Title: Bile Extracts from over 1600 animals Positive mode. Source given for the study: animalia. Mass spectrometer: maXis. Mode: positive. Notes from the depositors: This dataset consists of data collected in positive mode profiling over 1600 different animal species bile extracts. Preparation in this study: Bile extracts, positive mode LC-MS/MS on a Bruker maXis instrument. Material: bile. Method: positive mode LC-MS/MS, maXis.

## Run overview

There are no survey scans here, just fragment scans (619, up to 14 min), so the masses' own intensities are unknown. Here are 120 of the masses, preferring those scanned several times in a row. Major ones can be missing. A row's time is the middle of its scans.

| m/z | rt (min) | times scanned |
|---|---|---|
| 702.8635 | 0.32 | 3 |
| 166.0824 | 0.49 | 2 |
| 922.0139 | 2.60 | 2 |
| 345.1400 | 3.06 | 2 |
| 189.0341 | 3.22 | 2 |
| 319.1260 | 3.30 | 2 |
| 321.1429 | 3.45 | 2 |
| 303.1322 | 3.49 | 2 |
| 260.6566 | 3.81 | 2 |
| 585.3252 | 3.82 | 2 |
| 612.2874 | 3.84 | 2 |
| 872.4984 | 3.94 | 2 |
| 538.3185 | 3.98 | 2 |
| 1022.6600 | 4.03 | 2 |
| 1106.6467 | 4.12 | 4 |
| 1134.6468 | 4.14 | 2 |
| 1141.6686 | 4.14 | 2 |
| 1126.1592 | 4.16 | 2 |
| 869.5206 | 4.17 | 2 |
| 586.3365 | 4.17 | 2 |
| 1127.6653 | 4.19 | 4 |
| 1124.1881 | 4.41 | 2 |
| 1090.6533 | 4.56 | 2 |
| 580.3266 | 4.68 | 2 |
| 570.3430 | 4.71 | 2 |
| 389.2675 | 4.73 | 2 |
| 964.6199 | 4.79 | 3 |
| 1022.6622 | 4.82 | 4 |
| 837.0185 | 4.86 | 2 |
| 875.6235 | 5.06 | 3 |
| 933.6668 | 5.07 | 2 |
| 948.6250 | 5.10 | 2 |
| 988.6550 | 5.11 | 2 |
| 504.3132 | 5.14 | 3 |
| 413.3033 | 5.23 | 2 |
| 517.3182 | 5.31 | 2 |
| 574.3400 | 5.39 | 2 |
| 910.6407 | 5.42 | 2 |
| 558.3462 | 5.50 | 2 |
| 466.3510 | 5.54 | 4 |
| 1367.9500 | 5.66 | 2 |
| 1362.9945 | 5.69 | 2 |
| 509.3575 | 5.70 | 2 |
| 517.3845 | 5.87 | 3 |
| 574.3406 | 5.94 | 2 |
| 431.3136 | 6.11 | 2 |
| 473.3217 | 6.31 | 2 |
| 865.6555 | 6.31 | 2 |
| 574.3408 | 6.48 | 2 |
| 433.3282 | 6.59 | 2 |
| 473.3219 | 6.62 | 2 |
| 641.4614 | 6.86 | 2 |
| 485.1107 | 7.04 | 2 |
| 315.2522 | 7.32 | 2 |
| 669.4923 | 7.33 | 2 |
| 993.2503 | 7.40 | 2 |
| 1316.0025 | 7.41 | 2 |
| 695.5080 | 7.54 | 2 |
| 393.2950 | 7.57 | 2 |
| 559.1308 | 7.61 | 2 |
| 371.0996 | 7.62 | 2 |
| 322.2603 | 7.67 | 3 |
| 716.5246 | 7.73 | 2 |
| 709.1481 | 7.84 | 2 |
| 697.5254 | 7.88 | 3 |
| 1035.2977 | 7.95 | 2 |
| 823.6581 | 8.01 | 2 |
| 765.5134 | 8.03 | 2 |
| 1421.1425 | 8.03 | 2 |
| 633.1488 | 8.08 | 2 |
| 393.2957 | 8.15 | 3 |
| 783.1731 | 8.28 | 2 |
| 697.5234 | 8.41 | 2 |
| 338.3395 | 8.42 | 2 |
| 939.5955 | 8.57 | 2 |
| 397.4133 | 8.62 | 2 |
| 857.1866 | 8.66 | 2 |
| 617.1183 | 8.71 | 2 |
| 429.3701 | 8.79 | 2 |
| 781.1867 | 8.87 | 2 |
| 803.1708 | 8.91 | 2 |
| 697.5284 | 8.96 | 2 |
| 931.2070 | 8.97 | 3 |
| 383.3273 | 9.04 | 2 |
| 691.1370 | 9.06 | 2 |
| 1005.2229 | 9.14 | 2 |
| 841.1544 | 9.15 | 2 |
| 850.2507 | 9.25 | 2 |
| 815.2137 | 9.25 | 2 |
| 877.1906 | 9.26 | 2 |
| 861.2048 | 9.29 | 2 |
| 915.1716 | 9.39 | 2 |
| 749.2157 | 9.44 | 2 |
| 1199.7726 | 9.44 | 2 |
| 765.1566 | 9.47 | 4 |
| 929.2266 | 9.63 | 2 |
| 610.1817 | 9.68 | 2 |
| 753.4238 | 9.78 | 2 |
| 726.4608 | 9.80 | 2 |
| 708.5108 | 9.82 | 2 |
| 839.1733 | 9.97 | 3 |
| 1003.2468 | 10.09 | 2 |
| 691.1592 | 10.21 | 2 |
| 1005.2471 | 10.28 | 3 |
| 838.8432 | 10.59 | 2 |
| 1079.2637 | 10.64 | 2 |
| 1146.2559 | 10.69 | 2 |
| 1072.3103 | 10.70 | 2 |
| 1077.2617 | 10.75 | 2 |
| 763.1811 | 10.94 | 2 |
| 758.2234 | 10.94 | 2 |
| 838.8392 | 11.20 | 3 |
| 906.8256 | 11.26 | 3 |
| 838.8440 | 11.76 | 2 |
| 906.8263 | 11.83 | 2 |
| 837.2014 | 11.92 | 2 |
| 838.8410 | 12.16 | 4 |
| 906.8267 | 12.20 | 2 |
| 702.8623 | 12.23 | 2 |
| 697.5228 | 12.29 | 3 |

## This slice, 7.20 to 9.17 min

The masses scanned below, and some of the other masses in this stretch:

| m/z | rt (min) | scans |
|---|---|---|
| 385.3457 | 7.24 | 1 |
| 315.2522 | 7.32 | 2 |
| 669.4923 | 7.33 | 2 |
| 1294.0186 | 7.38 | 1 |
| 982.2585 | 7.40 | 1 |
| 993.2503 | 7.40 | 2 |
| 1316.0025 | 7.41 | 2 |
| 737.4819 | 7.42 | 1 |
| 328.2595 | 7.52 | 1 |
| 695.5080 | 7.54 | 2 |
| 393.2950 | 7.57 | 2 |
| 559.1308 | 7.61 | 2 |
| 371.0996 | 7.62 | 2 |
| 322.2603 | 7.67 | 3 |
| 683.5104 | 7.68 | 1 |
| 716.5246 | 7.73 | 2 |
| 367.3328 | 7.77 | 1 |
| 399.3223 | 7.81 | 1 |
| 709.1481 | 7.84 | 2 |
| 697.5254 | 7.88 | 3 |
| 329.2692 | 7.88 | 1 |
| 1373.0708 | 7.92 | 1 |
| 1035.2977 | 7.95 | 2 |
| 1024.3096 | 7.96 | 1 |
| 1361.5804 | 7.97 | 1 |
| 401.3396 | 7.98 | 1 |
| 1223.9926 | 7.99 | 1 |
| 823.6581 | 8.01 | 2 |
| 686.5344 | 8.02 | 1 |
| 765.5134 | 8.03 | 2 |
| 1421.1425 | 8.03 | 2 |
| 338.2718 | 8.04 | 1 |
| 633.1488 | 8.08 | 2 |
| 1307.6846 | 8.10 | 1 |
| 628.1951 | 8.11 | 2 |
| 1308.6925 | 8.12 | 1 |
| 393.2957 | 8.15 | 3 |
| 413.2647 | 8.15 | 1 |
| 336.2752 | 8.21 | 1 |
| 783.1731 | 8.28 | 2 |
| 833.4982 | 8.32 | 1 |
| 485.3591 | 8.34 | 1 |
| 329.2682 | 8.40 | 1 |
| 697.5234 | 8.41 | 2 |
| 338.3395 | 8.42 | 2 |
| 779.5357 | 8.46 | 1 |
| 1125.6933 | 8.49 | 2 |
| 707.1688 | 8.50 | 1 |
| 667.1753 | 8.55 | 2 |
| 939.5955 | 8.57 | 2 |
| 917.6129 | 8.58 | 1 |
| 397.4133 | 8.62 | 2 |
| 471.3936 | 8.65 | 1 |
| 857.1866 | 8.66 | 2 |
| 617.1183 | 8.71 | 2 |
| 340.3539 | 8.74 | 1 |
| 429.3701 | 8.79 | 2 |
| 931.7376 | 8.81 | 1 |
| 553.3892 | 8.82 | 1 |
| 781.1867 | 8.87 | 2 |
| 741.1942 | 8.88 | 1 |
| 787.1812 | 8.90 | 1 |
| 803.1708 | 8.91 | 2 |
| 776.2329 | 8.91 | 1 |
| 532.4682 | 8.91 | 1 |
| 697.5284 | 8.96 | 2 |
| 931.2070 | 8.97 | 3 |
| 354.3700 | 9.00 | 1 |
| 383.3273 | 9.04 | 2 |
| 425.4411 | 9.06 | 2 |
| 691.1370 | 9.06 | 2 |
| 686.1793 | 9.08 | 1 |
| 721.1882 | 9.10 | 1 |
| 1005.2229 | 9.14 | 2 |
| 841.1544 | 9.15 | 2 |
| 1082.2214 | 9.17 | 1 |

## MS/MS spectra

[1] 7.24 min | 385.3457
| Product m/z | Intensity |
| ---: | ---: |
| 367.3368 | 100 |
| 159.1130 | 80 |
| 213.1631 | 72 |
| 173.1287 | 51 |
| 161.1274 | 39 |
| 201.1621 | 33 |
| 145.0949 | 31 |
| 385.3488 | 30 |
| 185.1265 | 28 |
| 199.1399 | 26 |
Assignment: Ion formula C27H45O+; adduct and structure open. Much of the strong signal is not assigned to this ion.

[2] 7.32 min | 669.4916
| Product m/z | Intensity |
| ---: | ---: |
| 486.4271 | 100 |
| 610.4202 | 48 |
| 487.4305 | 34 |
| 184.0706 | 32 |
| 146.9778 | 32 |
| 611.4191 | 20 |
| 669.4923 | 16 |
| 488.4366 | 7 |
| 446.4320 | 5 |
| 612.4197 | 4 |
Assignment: Likely formula C35H71N2O6P ([M+Na]+, ion C35H71N2NaO6P+). (p = 0.96). Class: Sphingolipids.
Peak assignments: m/z 610.4202 C32H62NNaO6P+ (C3H9N lost); m/z 611.4191 C31H61N2NaO6P+ (C4H10 lost); m/z 669.4923 C35H71N2NaO6P+ precursor

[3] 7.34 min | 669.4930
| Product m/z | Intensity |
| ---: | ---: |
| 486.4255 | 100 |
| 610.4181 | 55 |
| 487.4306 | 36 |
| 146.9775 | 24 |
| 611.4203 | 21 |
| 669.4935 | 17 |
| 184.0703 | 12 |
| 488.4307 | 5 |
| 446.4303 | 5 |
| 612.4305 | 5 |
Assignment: Likely formula C35H71N2O6P ([M+Na]+, ion C35H71N2NaO6P+). (p = 0.97). Class: Sphingolipids.
Peak assignments: m/z 446.4303 C28H57NNaO+; m/z 610.4181 C32H62NNaO6P+ (C3H9N lost); m/z 612.4305 C32H64NNaO6P+ (C3H7N lost); m/z 669.4935 C35H71N2NaO6P+ precursor

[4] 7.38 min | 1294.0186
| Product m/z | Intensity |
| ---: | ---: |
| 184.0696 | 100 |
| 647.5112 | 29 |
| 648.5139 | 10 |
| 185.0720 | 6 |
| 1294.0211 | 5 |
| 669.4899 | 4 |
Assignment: Appears at about the same time as scan 2, and the two masses fit one molecule, C35H71N2O6P, as [M+Na]+ there and [2M+H]+ here. Likely the lipid SM 30:1;O2 (C35H71N2O6P, [2M+H]+). This ion alone may not settle the call. (p = 0.90).
Peak assignments: m/z 184.0696 C7H10N3O3+; m/z 1294.0211 C70H143N4O12P2+ precursor

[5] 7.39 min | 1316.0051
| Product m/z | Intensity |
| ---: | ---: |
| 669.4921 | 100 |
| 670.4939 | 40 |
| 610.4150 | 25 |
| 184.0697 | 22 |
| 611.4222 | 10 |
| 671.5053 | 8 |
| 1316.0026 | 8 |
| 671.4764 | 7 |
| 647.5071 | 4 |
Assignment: Elutes with scan 4, and together they fit one molecule, C35H71N2O6P, as [2M+H]+ there and [2M+Na]+ here. That would make the ion C70H142N4NaO12P2+.

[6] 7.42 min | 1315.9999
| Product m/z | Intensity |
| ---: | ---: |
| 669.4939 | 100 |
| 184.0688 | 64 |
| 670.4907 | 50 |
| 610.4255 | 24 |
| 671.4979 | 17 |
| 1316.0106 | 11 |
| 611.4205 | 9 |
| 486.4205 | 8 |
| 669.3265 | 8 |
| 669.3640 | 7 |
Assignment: Comes out with scan 4, and together they fit one molecule, C35H71N2O6P, as [2M+H]+ there and [2M+Na]+ here. The ion is then C70H142N4NaO12P2+.

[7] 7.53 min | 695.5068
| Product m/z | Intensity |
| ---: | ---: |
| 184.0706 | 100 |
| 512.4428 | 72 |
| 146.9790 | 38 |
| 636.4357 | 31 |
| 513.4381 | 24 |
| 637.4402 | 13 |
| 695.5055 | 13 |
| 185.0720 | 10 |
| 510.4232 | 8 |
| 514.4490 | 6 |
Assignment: Ion formula C37H73N2NaO6P+; adduct and structure open. (p = 0.96). Class: Sphingolipids. A better scan would help confirm this.
Peak assignments: m/z 636.4357 C34H64NNaO6P+ (C3H9N lost); m/z 695.5055 C37H73N2NaO6P+ precursor

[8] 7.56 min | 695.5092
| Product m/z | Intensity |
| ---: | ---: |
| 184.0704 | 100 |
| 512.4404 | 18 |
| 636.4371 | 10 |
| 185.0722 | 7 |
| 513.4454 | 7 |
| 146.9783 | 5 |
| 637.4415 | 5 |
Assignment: Tentative composition C39H72N2O6P+.

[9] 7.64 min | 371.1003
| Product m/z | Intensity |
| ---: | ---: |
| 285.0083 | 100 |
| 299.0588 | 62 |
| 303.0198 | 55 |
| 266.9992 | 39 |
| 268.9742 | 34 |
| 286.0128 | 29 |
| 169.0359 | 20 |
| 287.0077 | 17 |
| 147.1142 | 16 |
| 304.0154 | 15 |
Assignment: Reads as siloxane background ion. (p = 0.95)

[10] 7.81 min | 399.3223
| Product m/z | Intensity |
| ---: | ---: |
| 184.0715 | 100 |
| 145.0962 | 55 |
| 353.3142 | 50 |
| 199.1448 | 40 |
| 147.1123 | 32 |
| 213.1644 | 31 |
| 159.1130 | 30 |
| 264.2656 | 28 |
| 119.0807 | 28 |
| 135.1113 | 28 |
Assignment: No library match. No formula scored well. By mass alone: 135.1113 C5H15N2O2+.

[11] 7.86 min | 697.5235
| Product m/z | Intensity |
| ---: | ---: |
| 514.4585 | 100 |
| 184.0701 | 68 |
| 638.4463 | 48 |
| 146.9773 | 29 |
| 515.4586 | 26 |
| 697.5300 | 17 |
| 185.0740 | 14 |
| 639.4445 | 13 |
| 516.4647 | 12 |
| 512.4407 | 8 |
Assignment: Likely formula C37H75N2O6P ([M+Na]+, ion C37H75N2NaO6P+). (p = 0.96).
Peak assignments: m/z 638.4463 C34H66NNaO6P+ (C3H9N lost); m/z 639.4445 C33H65N2NaO6P+ (C4H10 lost); m/z 697.5300 C37H75N2NaO6P+ precursor

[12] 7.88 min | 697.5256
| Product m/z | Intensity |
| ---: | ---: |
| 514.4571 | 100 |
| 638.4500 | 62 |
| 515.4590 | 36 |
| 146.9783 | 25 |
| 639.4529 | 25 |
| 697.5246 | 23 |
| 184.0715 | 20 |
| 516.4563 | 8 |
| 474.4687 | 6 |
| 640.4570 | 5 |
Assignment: Likely formula C37H75N2O6P ([M+Na]+, ion C37H75N2NaO6P+). (p = 0.98). Class: Sphingolipids.
Peak assignments: m/z 474.4687 C32H60NO+; m/z 638.4500 C34H66NNaO6P+ (C3H9N lost); m/z 697.5246 C37H75N2NaO6P+ precursor

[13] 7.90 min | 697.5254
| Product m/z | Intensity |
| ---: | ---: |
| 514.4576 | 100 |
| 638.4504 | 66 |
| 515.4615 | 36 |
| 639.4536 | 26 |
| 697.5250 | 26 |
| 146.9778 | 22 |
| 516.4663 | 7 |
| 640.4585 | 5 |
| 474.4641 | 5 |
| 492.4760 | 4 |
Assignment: Lipid SM 32:1;O2 (C37H75N2O6P, [M+Na]+); chains and positions are not fixed. (p = 0.95).
Peak assignments: m/z 638.4504 C34H66NNaO6P+ (C3H9N lost); m/z 697.5250 C37H75N2NaO6P+ precursor

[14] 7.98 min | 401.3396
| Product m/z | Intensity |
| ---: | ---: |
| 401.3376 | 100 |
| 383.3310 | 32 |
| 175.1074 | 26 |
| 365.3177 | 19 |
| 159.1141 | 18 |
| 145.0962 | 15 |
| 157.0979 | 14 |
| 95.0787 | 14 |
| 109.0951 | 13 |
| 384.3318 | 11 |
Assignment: Ion formula C27H45O2+; adduct and structure open.

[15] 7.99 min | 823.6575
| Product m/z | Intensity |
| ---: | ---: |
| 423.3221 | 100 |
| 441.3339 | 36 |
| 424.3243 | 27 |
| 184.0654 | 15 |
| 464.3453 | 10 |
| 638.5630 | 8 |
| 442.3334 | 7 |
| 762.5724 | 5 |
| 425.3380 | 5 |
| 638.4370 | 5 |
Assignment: Ion formula C54H88NaO4+; adduct and structure open. (p = 0.94) Class: Steroids and steroid derivatives.

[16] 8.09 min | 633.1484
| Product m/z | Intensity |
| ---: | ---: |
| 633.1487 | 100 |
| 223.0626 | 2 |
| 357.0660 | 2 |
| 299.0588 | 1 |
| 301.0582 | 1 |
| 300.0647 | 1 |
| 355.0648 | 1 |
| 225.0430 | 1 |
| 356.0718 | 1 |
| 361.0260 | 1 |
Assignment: Reads as siloxane background ion. (p = 0.95)

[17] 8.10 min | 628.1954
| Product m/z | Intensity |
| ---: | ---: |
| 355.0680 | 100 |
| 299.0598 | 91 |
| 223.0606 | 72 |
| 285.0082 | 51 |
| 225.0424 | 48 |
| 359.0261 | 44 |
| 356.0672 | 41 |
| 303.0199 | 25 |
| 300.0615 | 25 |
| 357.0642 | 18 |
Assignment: Reads as siloxane background ion. (p = 0.95)

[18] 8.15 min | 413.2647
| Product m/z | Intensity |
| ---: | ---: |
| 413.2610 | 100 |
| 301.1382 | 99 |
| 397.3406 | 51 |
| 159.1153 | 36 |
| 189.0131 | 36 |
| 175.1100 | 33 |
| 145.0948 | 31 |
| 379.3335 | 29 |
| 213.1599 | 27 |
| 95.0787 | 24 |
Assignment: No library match. No formula scored well.

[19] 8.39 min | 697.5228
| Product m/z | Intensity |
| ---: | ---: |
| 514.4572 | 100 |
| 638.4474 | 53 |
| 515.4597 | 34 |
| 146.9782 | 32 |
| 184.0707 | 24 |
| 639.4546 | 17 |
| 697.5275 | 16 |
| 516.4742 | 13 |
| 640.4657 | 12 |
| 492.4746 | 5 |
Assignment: Likely formula C37H75N2O6P ([M+Na]+, ion C37H75N2NaO6P+). (p = 0.97). Class: Sphingolipids.
Peak assignments: m/z 638.4474 C34H66NNaO6P+ (C3H9N lost); m/z 640.4657 C34H68NNaO6P+ (C3H7N lost); m/z 697.5275 C37H75N2NaO6P+ precursor

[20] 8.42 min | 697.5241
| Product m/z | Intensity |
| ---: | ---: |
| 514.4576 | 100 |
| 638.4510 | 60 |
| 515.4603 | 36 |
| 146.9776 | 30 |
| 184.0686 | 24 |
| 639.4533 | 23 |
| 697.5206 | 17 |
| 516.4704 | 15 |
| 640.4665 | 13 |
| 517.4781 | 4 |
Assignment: Likely formula C37H75N2O6P ([M+Na]+, ion C37H75N2NaO6P+). (p = 0.98). Class: Sphingolipids.
Peak assignments: m/z 638.4510 C34H66NNaO6P+ (C3H9N lost); m/z 640.4665 C34H68NNaO6P+ (C3H7N lost); m/z 697.5206 C37H75N2NaO6P+ precursor

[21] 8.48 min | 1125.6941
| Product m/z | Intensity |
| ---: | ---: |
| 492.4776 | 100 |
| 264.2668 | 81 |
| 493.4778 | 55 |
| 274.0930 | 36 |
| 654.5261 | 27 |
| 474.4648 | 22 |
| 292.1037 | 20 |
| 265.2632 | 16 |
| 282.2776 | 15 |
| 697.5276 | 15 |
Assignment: Likely formula C55H100N2O21 ([M+H]+, ion C55H101N2O21+). (p = 0.94). Class: Sphingolipids.
Candidates for C55H100N2O21 [M+H]+, with the chance of each: GM3 d18:1/14:0, CCCCCCCCCCCCCC=CC(O)C(COC1OC(CO)C(OC2OC(CO)C(O)C(OC3(C(=O)O)CC(O)C(NC(C)=O)C(C(O)C(O)CO)O3)C2O)C(O)C1O)NC(=O)CCCCCCCCCCCCC (52%); none of these (48%)
Peak assignments: m/z 264.2668 C18H34N+; m/z 265.2632 C17H33N2+; m/z 274.0930 C11H16NO7+; m/z 282.2776 C18H36NO+; m/z 292.1037 C11H18NO8+; m/z 474.4648 C32H60NO+; m/z 492.4776 C32H62NO2+; m/z 493.4778 C36H61+; m/z 654.5261 C38H72NO7+; m/z 697.5276 C40H73O9+

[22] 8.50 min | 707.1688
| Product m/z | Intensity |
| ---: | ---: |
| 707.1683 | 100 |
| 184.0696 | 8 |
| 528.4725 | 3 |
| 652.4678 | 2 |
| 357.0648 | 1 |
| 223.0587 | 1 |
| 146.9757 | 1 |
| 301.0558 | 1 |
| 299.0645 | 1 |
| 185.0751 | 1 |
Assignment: Reads as siloxane background ion. A better scan would help confirm this. (p = 0.93)

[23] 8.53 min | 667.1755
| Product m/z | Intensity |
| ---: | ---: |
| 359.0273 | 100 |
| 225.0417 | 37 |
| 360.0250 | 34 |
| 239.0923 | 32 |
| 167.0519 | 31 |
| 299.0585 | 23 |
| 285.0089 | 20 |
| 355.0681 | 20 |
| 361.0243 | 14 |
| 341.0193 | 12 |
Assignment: Reads as siloxane background ion. (p = 0.95)

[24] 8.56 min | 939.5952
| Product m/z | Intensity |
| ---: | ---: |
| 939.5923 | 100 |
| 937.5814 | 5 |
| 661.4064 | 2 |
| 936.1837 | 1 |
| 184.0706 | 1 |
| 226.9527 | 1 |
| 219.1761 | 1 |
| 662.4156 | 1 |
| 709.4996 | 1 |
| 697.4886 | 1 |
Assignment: Tentative composition C51H88O13P+. A better scan would help confirm this.

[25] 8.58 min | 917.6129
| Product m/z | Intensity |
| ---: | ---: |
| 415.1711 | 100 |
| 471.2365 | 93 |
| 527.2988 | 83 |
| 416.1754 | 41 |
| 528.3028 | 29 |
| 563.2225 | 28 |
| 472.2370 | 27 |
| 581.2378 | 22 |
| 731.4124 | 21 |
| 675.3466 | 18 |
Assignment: Tentatively CC(C)(C)c1cc(CCC(=O)OCC(CO)(COC(=O)CCc2cc(C(C)(C)C)c(O)c(C(C)(C)C)c2)COC(=O)CCc2cc(C(C)(C)C)c(O)c(C(C)(C)C)c2)cc(C(C)(C)C)c1O (C56H84O10, [M+H]+). A better scan would help confirm this. (p = 0.68).
Candidates for C56H84O10 [M+H]+, with the chance of each: CC(C)(C)c1cc(CCC(=O)OCC(CO)(COC(=O)CCc2cc(C(C)(C)C)c(O)c(C(C)(C)C)c2)COC(=O)CCc2cc(C(C)(C)C)c(O)c(C(C)(C)C)c2)cc(C(C)(C)C)c1O (68%); none of these (32%)
Peak assignments: m/z 471.2365 C27H35O7+; m/z 527.2988 C31H43O7+; m/z 563.2225 C32H35O9+; m/z 581.2378 C32H37O10+; m/z 675.3466 C40H51O9+; m/z 731.4124 C44H59O9+

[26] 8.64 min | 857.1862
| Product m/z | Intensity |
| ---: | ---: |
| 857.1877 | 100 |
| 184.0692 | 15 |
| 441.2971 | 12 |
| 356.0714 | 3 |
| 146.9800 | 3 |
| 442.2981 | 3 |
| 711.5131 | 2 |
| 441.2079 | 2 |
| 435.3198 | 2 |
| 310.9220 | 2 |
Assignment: Reads as siloxane background ion. A better scan would help confirm this. (p = 0.93)

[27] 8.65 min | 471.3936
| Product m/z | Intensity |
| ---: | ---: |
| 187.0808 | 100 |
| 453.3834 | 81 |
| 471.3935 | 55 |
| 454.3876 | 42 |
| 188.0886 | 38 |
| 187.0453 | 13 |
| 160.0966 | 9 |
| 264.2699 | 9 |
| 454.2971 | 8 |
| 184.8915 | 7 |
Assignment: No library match. Candidate ion formulas, none certain: C25H51N4O4+ 0.20. Neutral losses: H2O to 453.3834.

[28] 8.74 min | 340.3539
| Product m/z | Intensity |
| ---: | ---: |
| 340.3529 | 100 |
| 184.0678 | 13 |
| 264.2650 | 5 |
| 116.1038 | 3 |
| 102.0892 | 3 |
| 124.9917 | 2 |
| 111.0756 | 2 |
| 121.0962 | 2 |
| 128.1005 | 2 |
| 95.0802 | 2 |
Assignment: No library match. No formula scored well. By mass alone: 121.0962 C4H13N2O2+.

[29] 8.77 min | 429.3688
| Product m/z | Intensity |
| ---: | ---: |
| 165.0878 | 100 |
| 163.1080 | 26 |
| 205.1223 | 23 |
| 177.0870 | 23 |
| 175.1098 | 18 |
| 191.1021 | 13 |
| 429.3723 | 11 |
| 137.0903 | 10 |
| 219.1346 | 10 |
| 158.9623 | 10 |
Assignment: Ion formula C29H49O2+; adduct and structure open. A better scan would help confirm this. Much of the strong signal is not assigned to this ion.

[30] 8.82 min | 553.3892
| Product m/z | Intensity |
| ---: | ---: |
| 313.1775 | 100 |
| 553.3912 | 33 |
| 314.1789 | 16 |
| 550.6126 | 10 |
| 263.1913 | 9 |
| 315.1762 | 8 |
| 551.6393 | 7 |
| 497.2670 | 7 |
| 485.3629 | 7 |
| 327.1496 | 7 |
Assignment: Tentative composition C30H58NaO5S+. (p = 0.71).
Candidates for C30H58O5S [M+Na]+, with the chance of each: Didodecyl 3,3'-sulphinylbispropionate, CCCCCCCCCCCCOC(=O)CC[S+]([O-])CCC(=O)OCCCCCCCCCCCC (37%); none of these (63%)
Peak assignments: m/z 313.1775 C15H30NaO3S+; m/z 553.3912 C30H58NaO5S+ precursor

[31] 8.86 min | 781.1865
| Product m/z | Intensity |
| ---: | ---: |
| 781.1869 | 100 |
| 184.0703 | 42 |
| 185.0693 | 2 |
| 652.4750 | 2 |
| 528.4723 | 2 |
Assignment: Reads as siloxane background ion. A better scan would help confirm this. (p = 0.93)

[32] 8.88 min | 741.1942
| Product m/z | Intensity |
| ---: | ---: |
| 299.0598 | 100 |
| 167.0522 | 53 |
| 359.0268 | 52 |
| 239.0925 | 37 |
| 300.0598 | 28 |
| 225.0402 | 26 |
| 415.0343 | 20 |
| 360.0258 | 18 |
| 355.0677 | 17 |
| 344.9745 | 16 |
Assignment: Reads as siloxane background ion. (p = 0.95)

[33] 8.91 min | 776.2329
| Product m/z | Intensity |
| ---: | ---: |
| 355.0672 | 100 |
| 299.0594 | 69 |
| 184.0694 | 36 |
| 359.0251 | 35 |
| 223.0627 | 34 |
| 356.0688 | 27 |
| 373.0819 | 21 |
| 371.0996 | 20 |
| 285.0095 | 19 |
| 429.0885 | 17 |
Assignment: Reads as siloxane background ion. (p = 0.95)

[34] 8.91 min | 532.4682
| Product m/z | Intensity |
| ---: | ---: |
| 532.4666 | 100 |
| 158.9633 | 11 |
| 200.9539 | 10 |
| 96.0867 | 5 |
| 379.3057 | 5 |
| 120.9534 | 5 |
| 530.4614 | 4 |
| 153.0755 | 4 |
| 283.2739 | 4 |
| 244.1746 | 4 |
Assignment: Tentative composition C34H62NO3+. A better scan would help confirm this.

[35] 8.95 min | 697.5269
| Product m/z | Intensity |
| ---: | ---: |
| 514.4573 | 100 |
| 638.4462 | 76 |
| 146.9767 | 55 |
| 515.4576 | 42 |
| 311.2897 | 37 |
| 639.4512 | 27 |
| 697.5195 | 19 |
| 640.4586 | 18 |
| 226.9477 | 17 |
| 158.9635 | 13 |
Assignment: Likely formula C37H75N2O6P ([M+Na]+, ion C37H75N2NaO6P+). (p = 0.92).
Peak assignments: m/z 638.4462 C34H66NNaO6P+ (C3H9N lost); m/z 697.5195 C37H75N2NaO6P+ precursor

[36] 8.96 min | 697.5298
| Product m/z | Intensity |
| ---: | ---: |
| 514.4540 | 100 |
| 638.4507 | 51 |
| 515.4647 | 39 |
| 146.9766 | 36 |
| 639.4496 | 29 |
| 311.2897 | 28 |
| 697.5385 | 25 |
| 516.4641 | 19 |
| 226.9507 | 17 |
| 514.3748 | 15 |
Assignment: Likely formula C37H75N2O6P ([M+Na]+, ion C37H75N2NaO6P+). (p = 0.92).
Peak assignments: m/z 638.4507 C34H66NNaO6P+ (C3H9N lost); m/z 639.4496 C33H65N2NaO6P+ (C4H10 lost)

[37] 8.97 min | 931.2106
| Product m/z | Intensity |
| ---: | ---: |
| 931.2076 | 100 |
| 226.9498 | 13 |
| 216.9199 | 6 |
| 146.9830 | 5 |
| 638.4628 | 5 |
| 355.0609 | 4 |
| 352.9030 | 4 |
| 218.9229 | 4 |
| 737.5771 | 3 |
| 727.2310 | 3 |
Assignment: Reads as siloxane background ion. A better scan would help confirm this. (p = 0.93)

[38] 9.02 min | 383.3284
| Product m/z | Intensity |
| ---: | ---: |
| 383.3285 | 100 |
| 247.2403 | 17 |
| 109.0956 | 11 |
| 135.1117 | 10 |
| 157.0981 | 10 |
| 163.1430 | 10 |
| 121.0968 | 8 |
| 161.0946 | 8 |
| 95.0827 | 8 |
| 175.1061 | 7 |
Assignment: Tentative composition C27H43O+.

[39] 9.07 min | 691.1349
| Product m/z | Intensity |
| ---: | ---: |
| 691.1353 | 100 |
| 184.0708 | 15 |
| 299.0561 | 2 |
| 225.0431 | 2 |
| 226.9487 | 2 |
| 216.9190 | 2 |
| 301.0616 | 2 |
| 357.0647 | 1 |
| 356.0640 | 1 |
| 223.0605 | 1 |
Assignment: Reads as inorganic or metal-containing ion. A better scan would help confirm this. (p = 0.78)

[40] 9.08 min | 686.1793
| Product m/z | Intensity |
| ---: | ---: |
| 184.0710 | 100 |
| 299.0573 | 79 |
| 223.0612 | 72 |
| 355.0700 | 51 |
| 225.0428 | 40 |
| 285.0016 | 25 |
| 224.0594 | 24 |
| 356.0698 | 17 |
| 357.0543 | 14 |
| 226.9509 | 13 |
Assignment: Reads as siloxane background ion. A better scan would help confirm this. (p = 0.93)

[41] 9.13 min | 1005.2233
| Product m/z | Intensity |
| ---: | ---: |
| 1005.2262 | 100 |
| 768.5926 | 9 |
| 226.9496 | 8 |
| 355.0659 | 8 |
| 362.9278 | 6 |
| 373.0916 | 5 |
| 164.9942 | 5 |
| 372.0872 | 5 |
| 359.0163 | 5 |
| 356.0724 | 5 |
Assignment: Reads as siloxane background ion. A better scan would help confirm this. (p = 0.93)

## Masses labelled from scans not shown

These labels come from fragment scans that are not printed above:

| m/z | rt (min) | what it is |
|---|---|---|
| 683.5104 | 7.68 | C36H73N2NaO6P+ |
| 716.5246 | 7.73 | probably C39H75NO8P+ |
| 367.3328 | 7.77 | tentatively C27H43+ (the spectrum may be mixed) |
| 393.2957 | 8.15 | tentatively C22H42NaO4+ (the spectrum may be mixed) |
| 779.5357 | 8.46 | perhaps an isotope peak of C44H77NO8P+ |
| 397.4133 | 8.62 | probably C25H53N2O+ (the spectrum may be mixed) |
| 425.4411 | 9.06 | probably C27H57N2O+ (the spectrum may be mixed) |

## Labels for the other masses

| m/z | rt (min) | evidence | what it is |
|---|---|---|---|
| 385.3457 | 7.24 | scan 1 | probably C27H45O+ (the spectrum may be mixed) |
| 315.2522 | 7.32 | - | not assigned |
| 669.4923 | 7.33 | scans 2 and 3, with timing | probably [M+Na]+ of the molecule that gives 1294.0186 (likely SM 30:1;O2) |
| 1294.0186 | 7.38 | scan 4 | likely SM 30:1;O2, C35H71N2O6P [2M+H]+ |
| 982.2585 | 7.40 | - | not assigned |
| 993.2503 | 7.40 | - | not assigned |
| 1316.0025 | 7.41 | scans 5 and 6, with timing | probably [2M+Na]+ of the molecule that gives 1294.0186 (likely SM 30:1;O2) |
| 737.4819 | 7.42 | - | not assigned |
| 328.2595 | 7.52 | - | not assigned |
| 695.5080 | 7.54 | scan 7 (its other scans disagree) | probably C37H73N2NaO6P+ |
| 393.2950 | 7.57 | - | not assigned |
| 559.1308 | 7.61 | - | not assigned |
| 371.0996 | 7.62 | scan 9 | probably a siloxane background ion |
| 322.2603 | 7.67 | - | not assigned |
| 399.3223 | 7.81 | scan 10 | not assigned |
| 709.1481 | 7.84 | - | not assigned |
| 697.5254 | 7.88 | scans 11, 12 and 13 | SM 32:1;O2, C37H75N2O6P [M+Na]+ |
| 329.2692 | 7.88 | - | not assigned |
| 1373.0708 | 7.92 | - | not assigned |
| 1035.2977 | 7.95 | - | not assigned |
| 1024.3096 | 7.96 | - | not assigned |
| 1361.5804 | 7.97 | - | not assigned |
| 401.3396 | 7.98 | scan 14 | probably C27H45O2+ |
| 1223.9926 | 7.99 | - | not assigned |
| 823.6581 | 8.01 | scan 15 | C54H88NaO4+ |
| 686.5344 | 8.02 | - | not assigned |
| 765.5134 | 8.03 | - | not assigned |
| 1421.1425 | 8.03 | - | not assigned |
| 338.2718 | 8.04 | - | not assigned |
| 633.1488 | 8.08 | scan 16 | probably a siloxane background ion |
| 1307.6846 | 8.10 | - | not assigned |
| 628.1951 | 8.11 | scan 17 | probably a siloxane background ion |
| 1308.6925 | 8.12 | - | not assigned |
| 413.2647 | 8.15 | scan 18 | not assigned |
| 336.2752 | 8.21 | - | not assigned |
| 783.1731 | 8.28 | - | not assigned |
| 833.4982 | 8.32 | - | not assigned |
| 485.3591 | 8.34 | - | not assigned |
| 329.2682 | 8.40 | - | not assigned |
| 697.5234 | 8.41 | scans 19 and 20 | probably C37H75N2O6P [M+Na]+ |
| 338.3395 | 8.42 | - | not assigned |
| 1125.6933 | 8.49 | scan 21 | probably C55H100N2O21 [M+H]+ |
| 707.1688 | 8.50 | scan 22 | probably a siloxane background ion |
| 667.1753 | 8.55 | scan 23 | probably a siloxane background ion |
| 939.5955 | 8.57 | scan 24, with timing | tentatively C51H88O13P+, though it may just be [M+Na]+ of the molecule that gives 917.6129 (C56H84O10), usually a lab contaminant |
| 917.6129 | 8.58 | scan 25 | tentatively CC(C)(C)c1cc(CCC(=O)OCC(CO)(COC(=O)CCc2cc(C(C)(C)C)c(O)c(C(C)(C)C)c2)COC(=O)CCc2cc(C(C)(C)C)c(O)c(C(C)(C)C)c2)cc(C(C)(C)C)c1O, C56H84O10 [M+H]+, usually a lab contaminant |
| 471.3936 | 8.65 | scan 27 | not assigned |
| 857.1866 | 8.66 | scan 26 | probably a siloxane background ion |
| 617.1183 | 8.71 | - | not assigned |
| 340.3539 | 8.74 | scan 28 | not assigned |
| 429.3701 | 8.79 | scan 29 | probably C29H49O2+ (the spectrum may be mixed) |
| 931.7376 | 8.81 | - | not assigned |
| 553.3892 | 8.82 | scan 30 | tentatively C30H58NaO5S+ |
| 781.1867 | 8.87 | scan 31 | probably a siloxane background ion |
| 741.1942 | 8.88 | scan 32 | probably a siloxane background ion |
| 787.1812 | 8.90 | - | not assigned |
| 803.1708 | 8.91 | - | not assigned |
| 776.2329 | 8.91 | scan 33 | probably a siloxane background ion |
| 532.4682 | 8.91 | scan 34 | tentatively C34H62NO3+ |
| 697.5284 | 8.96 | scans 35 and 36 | probably C37H75N2O6P [M+Na]+ |
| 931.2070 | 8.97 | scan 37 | probably a siloxane background ion |
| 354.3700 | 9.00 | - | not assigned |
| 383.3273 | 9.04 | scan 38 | tentatively C27H43O+ |
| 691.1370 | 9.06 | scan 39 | probably an inorganic or metal-containing ion |
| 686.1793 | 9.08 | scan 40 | probably a siloxane background ion |
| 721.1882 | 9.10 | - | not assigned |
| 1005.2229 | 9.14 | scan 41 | probably a siloxane background ion |
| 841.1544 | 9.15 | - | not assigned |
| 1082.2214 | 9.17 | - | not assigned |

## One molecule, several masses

- At 7.38 min, 3 masses probably come from one molecule, likely SM 30:1;O2 (C35H71N2O6P): 1294.0186 [2M+H]+, 669.4923 [M+Na]+ and 1316.0025 [2M+Na]+.